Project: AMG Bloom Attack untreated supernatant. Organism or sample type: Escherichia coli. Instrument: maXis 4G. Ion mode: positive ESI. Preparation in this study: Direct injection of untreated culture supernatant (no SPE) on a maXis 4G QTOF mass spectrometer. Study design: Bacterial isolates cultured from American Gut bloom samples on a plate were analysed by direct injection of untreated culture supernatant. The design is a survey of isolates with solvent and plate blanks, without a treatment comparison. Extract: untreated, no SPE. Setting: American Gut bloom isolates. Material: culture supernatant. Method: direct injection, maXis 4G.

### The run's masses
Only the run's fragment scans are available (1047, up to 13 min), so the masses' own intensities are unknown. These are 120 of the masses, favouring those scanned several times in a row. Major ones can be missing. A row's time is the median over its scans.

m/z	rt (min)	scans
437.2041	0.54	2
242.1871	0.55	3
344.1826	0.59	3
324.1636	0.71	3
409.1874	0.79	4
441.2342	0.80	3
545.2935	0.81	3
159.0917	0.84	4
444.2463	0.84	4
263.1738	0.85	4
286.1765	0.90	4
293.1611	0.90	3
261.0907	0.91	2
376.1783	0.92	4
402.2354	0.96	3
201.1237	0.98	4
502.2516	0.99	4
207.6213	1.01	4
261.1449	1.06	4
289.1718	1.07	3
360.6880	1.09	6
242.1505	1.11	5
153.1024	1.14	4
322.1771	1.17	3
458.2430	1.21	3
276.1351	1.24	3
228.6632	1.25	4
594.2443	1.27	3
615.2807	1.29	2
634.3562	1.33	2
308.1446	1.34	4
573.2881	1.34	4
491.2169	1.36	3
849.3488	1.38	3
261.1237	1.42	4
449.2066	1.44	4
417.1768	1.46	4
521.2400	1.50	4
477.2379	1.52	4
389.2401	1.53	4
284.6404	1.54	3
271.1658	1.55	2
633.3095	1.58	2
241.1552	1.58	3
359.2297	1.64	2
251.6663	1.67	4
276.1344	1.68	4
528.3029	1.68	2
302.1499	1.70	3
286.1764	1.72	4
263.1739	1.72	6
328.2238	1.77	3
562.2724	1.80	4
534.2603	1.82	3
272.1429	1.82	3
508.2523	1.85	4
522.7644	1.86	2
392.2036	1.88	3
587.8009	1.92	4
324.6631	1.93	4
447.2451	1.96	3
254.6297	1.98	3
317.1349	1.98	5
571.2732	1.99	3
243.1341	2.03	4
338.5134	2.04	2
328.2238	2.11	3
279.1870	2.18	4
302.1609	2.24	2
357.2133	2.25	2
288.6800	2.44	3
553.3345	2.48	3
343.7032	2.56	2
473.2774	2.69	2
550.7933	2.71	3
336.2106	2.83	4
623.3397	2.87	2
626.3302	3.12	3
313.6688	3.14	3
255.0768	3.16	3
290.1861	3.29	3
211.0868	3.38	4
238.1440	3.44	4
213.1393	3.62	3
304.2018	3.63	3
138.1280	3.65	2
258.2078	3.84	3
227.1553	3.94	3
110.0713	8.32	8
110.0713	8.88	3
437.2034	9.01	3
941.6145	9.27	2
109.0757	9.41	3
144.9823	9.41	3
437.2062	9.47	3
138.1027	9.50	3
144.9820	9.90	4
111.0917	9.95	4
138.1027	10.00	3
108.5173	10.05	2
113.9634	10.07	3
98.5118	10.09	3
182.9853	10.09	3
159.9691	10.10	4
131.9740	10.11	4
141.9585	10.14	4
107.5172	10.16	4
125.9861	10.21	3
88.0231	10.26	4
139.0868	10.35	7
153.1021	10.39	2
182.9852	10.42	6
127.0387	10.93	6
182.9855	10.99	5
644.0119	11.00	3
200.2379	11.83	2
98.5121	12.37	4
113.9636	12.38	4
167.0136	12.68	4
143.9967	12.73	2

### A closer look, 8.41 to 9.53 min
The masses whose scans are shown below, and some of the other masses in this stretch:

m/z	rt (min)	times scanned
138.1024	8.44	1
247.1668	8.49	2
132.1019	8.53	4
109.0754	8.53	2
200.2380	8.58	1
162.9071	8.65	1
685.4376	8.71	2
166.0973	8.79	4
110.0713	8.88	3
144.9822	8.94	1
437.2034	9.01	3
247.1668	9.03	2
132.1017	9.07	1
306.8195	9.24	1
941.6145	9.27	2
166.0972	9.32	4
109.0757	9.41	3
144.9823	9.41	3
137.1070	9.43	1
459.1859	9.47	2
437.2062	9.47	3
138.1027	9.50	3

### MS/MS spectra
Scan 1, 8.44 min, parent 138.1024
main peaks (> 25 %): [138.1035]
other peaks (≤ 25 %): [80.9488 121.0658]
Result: Tentative composition C7H12N3+. A better scan would help confirm this.

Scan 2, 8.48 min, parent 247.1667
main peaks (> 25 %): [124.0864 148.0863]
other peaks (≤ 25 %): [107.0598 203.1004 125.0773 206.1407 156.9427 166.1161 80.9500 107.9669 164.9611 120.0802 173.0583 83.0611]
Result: Tentative composition C12H19N6+.
Peak assignments:
  206.1407 C10H16N5+ (C2H3N lost)
  148.0863 C8H10N3+ (C4H9N3 lost)
  124.0864 C6H10N3+
  120.0802 C8H10N+
  107.0598 C6H7N2+

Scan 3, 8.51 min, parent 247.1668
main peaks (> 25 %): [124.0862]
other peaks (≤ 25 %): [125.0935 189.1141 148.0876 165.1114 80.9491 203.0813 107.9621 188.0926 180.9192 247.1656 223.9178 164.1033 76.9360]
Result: Tentative composition C12H19N6+.
Peak assignments:
  247.1656 C12H19N6+ precursor
  189.1141 C10H13N4+ (C2H6N2 lost)
  188.0926 C9H10N5+ (C3H9N lost)
  148.0876 C8H10N3+ (C4H9N3 lost)
  124.0862 C6H10N3+

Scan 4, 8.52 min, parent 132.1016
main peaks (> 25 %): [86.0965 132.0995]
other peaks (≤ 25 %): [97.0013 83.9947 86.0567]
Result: Ion C6H14NO2+, likely [M+H]+ of C6H13NO2; structure open.
Candidates for C6H13NO2 [M+H]+, with the chance of each:
  Leucine, CC(C)CC(N)C(=O)O, p=14%
  Isoleucine, CCC(C)C(N)C(=O)O, p=3%
  not listed, p=83%
Peak assignments:
  86.0965 C5H12N+ (CH2O2 lost)

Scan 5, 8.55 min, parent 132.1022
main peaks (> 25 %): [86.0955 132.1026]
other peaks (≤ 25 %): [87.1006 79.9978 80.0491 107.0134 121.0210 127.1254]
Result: [M+H]+ of C6H13NO2; a weak lead is Leucine, CC(C)CC(N)C(=O)O or something close to it.
Peak assignments:
  132.1026 C6H14NO2+ precursor
  86.0955 C5H12N+ (CH2O2 lost)
  80.0491 C5H6N+

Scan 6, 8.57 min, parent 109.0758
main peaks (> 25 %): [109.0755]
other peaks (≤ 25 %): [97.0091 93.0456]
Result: Tentative composition C6H9N2+. A better scan would help confirm this.

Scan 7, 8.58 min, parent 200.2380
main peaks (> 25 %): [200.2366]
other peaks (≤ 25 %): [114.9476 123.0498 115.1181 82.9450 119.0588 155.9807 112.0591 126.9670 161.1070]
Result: Tentative composition C13H30N+.

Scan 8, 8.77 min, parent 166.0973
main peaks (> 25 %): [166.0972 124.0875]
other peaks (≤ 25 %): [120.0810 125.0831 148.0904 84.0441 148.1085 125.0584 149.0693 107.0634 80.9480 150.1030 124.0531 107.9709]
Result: Ion C8H12N3O+, likely [M+H]+ of C8H11N3O; structure open.
Peak assignments:
  166.0972 C8H12N3O+ precursor
  124.0875 C6H10N3+ (C2H2O lost)
  84.0441 C4H6NO+ (C4H6N2 lost)

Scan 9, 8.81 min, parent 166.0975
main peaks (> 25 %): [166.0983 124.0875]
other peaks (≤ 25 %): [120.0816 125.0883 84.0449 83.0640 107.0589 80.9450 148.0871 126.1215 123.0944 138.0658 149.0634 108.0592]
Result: Ion C8H12N3O+, likely [M+H]+ of C8H11N3O; structure open. A better scan would help confirm this.
Peak assignments:
  166.0983 C8H12N3O+ precursor
  148.0871 C8H10N3+ (H2O lost)
  124.0875 C6H10N3+ (C2H2O lost)
  84.0449 C4H6NO+ (C4H6N2 lost)

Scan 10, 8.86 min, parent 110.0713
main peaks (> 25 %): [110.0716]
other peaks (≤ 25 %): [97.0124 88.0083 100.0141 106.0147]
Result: Ion C5H8N3+, likely [M+H]+ of C5H7N3; structure open.

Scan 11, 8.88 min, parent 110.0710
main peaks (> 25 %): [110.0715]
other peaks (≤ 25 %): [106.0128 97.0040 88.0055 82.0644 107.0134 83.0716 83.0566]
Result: Tentative composition C5H8N3+. A better scan would help confirm this.

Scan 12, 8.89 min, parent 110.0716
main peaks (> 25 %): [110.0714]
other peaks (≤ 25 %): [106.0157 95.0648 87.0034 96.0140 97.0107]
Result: Ion C5H8N3+, likely [M+H]+ of C5H7N3; structure open.

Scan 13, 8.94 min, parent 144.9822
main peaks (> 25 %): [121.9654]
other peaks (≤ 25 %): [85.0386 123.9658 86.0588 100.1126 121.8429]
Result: Reads as inorganic or metal-containing ion.

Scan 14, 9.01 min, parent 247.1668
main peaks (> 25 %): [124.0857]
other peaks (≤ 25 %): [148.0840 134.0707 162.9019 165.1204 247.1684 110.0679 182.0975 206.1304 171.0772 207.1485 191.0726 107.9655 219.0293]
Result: Tentative composition C12H19N6+. A better scan would help confirm this.
Peak assignments:
  247.1684 C12H19N6+ precursor
  134.0707 C7H8N3+
  124.0857 C6H10N3+

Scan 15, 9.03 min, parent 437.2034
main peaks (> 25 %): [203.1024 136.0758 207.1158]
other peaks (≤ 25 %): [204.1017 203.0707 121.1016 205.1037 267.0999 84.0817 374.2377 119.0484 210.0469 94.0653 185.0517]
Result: Ion C20H29N4O7+, likely [M+H]+ of C20H28N4O7; structure open. A better scan would help confirm this.
Candidates for C20H28N4O7 [M+H]+, with the chance of each:
  CC(N)C(=O)NC(Cc1ccc(O)cc1)C(=O)N1CCCC1C(=O)NC(CO)C(=O)O (in silico), p=17%
  not listed, p=83%
Peak assignments:
  267.0999 C17H15O3+
  207.1158 C16H15+
  204.1017 C12H14NO2+
  203.1024 C8H15N2O4+
  203.0707 C12H11O3+
  136.0758 C8H10NO+
  121.1016 C9H13+
  119.0484 C8H7O+
  94.0653 C6H8N+

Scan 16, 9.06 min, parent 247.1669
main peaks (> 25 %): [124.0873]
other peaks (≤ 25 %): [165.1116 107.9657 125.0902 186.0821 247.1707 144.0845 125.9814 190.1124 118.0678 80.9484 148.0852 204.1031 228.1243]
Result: The ion is C12H19N6+. A better scan would help confirm this.
Peak assignments:
  124.0873 C6H10N3+

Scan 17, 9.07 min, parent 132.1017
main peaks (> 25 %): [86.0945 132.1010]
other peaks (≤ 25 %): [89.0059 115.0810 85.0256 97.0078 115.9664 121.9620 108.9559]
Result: The ion is C6H14NO2+. A better scan would help confirm this.

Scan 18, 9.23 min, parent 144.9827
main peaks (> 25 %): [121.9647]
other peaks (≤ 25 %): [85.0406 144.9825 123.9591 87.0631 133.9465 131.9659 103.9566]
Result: Reads as inorganic or metal-containing ion.

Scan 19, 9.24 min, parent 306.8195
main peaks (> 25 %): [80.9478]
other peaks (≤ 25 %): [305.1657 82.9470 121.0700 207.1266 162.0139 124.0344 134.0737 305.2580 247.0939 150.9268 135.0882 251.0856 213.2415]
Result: Reads as inorganic or metal-containing ion. A better scan would help confirm this.

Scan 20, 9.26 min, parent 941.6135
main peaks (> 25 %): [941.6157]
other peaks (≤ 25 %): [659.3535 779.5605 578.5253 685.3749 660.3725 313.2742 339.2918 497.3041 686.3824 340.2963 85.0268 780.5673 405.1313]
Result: A weak lead: PI 42:5, C51H89O13P, [M+H]+.
Peak assignments:
  941.6157 C51H90O13P+ precursor
  780.5673 C45H81O8P+•
  779.5605 C45H80O8P+
  659.3535 C33H56O11P+
  313.2742 C19H37O3+

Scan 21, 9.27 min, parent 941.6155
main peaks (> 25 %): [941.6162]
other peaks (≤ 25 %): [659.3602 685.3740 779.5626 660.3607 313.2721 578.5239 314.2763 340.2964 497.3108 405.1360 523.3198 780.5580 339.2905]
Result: Mass differences fit C6H10O5 to 779.5626.

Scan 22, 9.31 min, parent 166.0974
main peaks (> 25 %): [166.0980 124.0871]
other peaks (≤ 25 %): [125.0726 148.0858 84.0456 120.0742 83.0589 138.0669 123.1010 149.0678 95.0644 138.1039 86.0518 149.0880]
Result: Ion C8H12N3O+, likely [M+H]+ of C8H11N3O; structure open. A better scan would help confirm this.
Peak assignments:
  166.0980 C8H12N3O+ precursor
  148.0858 C8H10N3+ (H2O lost)
  138.0669 C6H8N3O+ (C2H4 lost)
  124.0871 C6H10N3+ (C2H2O lost)

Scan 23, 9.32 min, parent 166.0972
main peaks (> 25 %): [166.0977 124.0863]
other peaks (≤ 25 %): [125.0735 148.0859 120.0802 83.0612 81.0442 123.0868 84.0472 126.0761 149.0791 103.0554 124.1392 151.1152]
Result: Ion C8H12N3O+, likely [M+H]+ of C8H11N3O; structure open. A better scan would help confirm this.
Peak assignments:
  166.0977 C8H12N3O+ precursor
  148.0859 C8H10N3+ (H2O lost)
  124.0863 C6H10N3+ (C2H2O lost)
  83.0612 C4H7N2+ (C4H5NO lost)
  81.0442 C4H5N2+ (C4H7NO lost)

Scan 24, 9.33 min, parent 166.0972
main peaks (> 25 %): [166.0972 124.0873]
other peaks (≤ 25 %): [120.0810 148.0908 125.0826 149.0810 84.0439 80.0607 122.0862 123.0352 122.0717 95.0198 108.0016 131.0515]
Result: Ion C8H12N3O+, likely [M+H]+ of C8H11N3O; structure open.
Peak assignments:
  166.0972 C8H12N3O+ precursor
  124.0873 C6H10N3+ (C2H2O lost)
  84.0439 C4H6NO+ (C4H6N2 lost)

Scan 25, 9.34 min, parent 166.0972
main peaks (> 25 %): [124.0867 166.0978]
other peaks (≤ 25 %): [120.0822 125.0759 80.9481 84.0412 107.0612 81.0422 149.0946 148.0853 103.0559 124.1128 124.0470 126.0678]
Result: Ion C8H12N3O+, likely [M+H]+ of C8H11N3O; structure open. A better scan would help confirm this.
Peak assignments:
  166.0978 C8H12N3O+ precursor
  124.0867 C6H10N3+ (C2H2O lost)
  107.0612 C6H7N2+ (C2H5NO lost)

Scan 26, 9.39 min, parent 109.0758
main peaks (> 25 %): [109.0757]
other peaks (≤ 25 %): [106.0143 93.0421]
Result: Tentative composition C6H9N2+. A better scan would help confirm this.

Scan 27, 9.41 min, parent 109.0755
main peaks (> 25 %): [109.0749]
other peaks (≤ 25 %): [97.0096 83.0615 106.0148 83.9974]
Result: Tentative composition C6H9N2+. A better scan would help confirm this.

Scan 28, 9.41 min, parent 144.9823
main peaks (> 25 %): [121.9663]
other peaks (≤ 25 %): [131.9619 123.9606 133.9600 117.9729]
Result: Reads as inorganic or metal-containing ion.

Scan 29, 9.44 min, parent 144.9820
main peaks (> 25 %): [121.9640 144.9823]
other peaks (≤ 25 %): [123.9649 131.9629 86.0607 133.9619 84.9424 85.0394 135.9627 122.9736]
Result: Reads as inorganic or metal-containing ion.

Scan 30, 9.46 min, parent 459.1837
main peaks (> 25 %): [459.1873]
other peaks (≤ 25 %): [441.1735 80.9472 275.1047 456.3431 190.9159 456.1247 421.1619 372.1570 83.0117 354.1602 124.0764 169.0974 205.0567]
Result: Ion C20H28N4NaO7+, likely [M+Na]+ of C20H28N4O7; structure open. Another ion of the same compound would help confirm this.
Peak assignments:
  459.1873 C20H28N4NaO7+ precursor
  441.1735 C20H26N4NaO6+ (H2O lost)
  372.1570 C19H22N3O5+
  124.0764 C7H10NO+

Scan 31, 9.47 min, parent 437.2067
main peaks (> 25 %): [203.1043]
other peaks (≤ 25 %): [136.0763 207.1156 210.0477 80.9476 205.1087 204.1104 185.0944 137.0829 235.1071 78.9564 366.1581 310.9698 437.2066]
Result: Appears at about the same time as scan 30, and together they fit one molecule, C20H28N4O7, as [M+Na]+ there and [M+H]+ here. So this ion is probably C20H29N4O7+.
Candidates for C20H28N4O7 [M+H]+, with the chance of each:
  CC(N)C(=O)NC(Cc1ccc(O)cc1)C(=O)N1CCCC1C(=O)NC(CO)C(=O)O (in silico), p=17%
  not listed, p=83%
Peak assignments:
  437.2066 C20H29N4O7+ precursor
  207.1156 C16H15+
  203.1043 C11H13N3O+•
  136.0763 C8H10NO+

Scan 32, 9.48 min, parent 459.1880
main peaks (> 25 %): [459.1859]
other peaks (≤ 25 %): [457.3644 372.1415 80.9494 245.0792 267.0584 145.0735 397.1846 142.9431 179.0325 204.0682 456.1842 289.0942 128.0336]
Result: Ion C20H28N4NaO7+, likely [M+Na]+ of C20H28N4O7; structure open. Another ion of the same compound would help confirm this.
Peak assignments:
  459.1859 C20H28N4NaO7+ precursor
  397.1846 C19H26N4NaO4+ (CH2O3 lost)
  267.0584 C9H12N2NaO6+
  204.0682 C14H8N2+•
  145.0735 C7H10N2Na+
  128.0336 C5H6NO3+

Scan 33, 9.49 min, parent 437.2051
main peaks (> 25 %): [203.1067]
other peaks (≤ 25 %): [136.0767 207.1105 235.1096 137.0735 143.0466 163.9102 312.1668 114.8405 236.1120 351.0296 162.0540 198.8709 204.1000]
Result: Elutes with scan 30, and the two masses fit one molecule, C20H28N4O7, as [M+Na]+ there and [M+H]+ here. The ion is then C20H29N4O7+.
Candidates for C20H28N4O7 [M+H]+, with the chance of each:
  CC(N)C(=O)NC(Cc1ccc(O)cc1)C(=O)N1CCCC1C(=O)NC(CO)C(=O)O (in silico), p=21%
  not listed, p=79%
Peak assignments:
  236.1120 C9H18NO6+
  203.1067 C13H15O2+
  162.0540 C9H8NO2+

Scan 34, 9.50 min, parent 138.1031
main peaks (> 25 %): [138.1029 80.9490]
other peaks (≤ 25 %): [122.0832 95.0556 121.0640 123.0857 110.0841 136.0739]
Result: Tentative composition C7H12N3+.

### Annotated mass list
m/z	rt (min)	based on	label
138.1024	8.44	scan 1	tentatively C7H12N3+
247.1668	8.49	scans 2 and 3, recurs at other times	tentatively C12H19N6+ (perhaps background, or a peak's tail)
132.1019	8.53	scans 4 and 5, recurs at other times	tentatively Leucine or an isomer, C6H13NO2 [M+H]+ (perhaps background, or a peak's tail)
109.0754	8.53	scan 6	tentatively C6H9N2+
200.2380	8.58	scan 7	tentatively C13H30N+
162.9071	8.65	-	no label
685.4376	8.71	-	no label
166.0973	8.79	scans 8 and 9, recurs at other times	probably C8H11N3O [M+H]+ (perhaps background, or a peak's tail)
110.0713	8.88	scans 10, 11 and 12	probably C5H7N3 [M+H]+
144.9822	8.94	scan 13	probably an inorganic or metal-containing ion
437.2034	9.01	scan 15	probably C20H28N4O7 [M+H]+
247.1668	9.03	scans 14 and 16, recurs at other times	tentatively C12H19N6+ (perhaps background, or a peak's tail)
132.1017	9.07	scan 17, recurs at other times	probably C6H14NO2+ (perhaps background, or a peak's tail)
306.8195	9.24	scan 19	probably an inorganic or metal-containing ion
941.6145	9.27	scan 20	tentatively PI 42:5, C51H89O13P [M+H]+
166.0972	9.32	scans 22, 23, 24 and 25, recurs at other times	probably C8H11N3O [M+H]+ (perhaps background, or a peak's tail)
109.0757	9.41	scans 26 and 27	tentatively C6H9N2+
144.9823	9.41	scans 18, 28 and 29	probably an inorganic or metal-containing ion
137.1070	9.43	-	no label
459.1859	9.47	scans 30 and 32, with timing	probably [M+Na]+ of the molecule that gives 437.2062 (C20H28N4O7)
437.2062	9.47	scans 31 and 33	probably C20H28N4O7 [M+H]+
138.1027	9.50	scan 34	tentatively C7H12N3+

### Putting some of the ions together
- At 9.47 min, 2 masses probably come from one molecule, C20H28N4O7: 437.2062 [M+H]+ and 459.1859 [M+Na]+.